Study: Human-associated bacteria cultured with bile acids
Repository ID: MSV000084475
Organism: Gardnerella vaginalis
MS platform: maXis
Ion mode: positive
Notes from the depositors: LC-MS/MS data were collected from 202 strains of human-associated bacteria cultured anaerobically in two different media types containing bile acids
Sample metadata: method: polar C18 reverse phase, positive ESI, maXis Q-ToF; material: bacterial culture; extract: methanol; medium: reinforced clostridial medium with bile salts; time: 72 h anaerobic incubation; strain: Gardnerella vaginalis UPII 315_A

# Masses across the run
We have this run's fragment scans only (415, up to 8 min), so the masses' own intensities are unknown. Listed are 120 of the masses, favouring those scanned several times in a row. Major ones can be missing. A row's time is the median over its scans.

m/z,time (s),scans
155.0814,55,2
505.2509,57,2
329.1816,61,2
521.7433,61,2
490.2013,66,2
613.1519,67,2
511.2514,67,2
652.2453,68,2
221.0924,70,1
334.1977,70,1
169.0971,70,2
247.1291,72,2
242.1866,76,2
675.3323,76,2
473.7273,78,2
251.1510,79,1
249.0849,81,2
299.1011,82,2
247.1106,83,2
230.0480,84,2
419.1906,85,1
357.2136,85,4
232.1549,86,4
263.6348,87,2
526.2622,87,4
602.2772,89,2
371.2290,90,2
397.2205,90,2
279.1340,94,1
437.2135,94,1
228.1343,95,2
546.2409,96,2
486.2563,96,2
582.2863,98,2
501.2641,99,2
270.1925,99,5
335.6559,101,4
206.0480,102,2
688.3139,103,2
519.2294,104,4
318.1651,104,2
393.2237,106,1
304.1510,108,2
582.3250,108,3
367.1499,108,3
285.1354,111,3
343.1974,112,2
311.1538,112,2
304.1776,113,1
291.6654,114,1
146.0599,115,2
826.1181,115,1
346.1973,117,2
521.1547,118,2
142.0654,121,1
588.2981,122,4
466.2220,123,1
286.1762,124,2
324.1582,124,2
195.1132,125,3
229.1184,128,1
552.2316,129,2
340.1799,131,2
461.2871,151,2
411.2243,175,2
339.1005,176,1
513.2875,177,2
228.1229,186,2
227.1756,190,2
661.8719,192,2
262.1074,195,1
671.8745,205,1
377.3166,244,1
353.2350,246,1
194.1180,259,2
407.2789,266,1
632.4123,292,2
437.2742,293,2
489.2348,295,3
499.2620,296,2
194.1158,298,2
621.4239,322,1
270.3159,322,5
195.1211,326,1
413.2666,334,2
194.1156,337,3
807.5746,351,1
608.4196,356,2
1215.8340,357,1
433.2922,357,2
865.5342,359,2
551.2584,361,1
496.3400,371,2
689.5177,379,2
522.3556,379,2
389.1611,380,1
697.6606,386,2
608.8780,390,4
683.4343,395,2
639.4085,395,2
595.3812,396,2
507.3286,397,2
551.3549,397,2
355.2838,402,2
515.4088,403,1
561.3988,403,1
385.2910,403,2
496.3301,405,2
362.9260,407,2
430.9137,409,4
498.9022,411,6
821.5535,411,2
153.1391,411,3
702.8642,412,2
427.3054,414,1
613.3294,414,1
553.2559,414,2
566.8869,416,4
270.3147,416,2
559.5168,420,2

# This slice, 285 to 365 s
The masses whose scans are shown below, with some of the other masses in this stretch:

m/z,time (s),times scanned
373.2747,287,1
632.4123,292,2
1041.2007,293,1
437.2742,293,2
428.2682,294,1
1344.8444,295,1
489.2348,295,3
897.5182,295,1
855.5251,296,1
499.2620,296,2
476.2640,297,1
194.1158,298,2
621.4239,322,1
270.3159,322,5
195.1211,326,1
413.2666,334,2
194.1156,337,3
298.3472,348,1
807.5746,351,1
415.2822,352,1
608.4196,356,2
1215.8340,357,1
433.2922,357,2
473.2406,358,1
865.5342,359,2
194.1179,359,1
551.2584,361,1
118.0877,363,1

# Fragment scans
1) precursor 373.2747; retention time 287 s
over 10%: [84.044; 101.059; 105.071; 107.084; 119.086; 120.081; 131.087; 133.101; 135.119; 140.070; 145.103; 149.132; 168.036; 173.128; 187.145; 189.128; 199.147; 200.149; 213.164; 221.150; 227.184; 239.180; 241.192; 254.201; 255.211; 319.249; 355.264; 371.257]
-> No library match. No confident formula. Precursor loses H2O to 355.264. Fragments with one fitting formula: 149.132 C11H17+, 133.101 C10H13+, 120.081 C8H10N+, 119.086 C9H11+, 84.044 C4H6NO+. Commonly read as 120.081 (phenylalanine immonium), 84.044 (glutamate or glutamine fragment), though other structures fit.

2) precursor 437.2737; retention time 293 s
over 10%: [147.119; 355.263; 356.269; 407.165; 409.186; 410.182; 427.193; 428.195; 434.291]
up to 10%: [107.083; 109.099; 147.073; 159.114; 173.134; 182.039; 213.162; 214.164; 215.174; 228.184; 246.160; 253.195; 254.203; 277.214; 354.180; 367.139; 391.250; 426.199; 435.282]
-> Tentative composition C25H41O4S+. This scan alone may not settle the call. Some main peaks are unassigned, so the spectrum may be mixed.

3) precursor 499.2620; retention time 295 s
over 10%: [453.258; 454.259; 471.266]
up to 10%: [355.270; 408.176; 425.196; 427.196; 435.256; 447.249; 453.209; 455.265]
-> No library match. No confident formula. Precursor loses CO to 471.266, CH2O2 to 453.258.

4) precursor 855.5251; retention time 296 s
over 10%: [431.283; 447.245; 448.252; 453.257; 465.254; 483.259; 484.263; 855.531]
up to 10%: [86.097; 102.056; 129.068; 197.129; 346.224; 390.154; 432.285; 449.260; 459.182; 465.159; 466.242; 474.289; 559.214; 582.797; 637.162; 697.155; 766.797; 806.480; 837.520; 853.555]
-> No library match. No confident formula. Fragments with one fitting formula: 102.056 C4H8NO2+, 86.097 C5H12N+.

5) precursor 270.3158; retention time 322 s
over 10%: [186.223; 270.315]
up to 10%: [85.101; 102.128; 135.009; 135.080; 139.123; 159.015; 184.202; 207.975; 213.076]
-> Ion formula C18H40N+; adduct and structure open. This scan alone may not settle the call.

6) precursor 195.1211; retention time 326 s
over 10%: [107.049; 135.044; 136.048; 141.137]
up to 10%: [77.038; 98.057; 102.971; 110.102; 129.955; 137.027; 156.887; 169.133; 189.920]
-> Ion formula C11H16NO2+; adduct and structure open. The selected precursor is its M+1 isotope peak. Estimated probability 0.98.

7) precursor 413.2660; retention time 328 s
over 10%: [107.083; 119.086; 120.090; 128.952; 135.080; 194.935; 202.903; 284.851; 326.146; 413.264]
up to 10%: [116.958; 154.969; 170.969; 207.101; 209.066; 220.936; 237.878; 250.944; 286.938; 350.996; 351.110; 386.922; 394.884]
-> Tentative composition C24H38NaO4+. This scan alone may not settle the call.

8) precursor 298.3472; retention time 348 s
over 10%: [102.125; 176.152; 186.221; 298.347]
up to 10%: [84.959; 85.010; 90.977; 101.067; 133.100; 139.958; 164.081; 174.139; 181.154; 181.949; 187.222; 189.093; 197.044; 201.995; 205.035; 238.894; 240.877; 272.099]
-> Tentative composition C20H44N+.

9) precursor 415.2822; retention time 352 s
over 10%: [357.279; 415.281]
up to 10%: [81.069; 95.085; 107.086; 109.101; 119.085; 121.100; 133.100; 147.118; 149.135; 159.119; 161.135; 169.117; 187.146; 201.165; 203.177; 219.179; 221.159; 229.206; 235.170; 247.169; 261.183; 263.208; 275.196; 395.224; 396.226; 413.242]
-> [M+Na]+ of C24H40O4; a weak lead is Deoxycholic acid, CC(CCC(=O)O)C1CCC2C3CCC4CC(O)CCC4(C)C3CC(O)C12C or something close to it. Estimated probability 0.68. Class: Steroids and steroid derivatives.
Candidates for C24H40O4 [M+Na]+, with the chance of each: Deoxycholic acid, CC(CCC(=O)O)C1CCC2C3CCC4CC(O)CCC4(C)C3CC(O)C12C (0.26); CC(CCC(=O)O)C1CCC2C1C(C)CC1C2C(O)CC2CC(O)CCC21C (0.09); 1beta,3alpha-Dihydroxy-5beta-cholan-24-oic Acid, CC(CCC(=O)O)C1CCC2C3CCC4CC(O)CC(O)C4(C)C3CCC12C (0.05); ChenoDeoxyCholic acid, CC(CCC(=O)O)C1CCC2C3C(O)CC4CC(O)CCC4(C)C3CCC12C (0.04); not listed (0.56)
Fragment ions: 95.085 C7H11+; 107.086 C8H11+; 109.101 C8H13+; 119.085 C9H11+; 133.100 C10H13+; 147.118 C11H15+; 201.165 C15H21+; 235.170 C15H23O2+; 247.169 C16H23O2+; 261.183 C15H26NaO2+; 357.279 C24H37O2+; 415.281 C24H40NaO4+ (precursor)

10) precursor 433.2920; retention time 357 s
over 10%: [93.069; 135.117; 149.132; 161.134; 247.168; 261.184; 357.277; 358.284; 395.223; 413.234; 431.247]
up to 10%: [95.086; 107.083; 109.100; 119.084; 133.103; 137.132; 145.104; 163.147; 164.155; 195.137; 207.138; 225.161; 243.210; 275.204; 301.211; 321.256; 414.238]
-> Ion formula C24H42NaO5+; adduct and structure open. Another ion of the same compound would help confirm this.

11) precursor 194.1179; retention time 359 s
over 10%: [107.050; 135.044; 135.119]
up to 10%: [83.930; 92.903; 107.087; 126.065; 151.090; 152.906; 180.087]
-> Tentative composition C11H16NO2+. Estimated probability 0.72.
Fragment ions: 107.050 C7H7O+ (loss of C4H9NO); 135.044 C8H7O2+ (loss of C3H9N)

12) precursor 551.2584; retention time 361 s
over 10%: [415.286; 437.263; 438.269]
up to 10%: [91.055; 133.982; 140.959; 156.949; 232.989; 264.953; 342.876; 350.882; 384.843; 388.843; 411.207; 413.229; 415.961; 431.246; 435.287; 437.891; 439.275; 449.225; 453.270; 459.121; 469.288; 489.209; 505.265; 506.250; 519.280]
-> Tentative composition C30H40NaO8+. This scan alone may not settle the call.

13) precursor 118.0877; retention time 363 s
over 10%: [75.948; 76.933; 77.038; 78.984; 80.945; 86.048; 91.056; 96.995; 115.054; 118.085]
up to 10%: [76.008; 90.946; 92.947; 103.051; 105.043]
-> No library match. No confident formula.

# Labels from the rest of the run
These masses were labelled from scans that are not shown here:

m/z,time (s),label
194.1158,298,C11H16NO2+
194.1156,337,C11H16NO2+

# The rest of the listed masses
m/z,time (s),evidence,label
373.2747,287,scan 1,unassigned
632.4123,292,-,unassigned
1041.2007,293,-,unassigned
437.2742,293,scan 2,tentatively C25H41O4S+ (the spectrum may be mixed)
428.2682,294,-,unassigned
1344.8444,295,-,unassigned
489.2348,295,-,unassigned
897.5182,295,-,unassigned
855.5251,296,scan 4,unassigned
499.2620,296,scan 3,unassigned
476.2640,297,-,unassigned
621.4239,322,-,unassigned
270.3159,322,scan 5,probably C18H40N+
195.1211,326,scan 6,perhaps an isotope peak of C11H16NO2+
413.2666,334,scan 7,tentatively C24H38NaO4+
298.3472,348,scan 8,tentatively C20H44N+
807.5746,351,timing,probably [2M+Na]+ of the molecule that gives 415.2822 (tentatively Deoxycholic acid or an isomer)
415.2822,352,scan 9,"tentatively Deoxycholic acid or an isomer, C24H40O4 [M+Na]+"
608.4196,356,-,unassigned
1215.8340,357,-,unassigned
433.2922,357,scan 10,probably C24H42NaO5+
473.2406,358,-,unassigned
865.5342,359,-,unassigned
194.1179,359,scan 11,tentatively C11H16NO2+
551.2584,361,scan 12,tentatively C30H40NaO8+
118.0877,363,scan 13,unassigned

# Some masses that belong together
- At 352 s, 2 masses probably come from one molecule, tentatively Deoxycholic acid or an isomer (C24H40O4): 415.2822 [M+Na]+ and 807.5746 [2M+Na]+.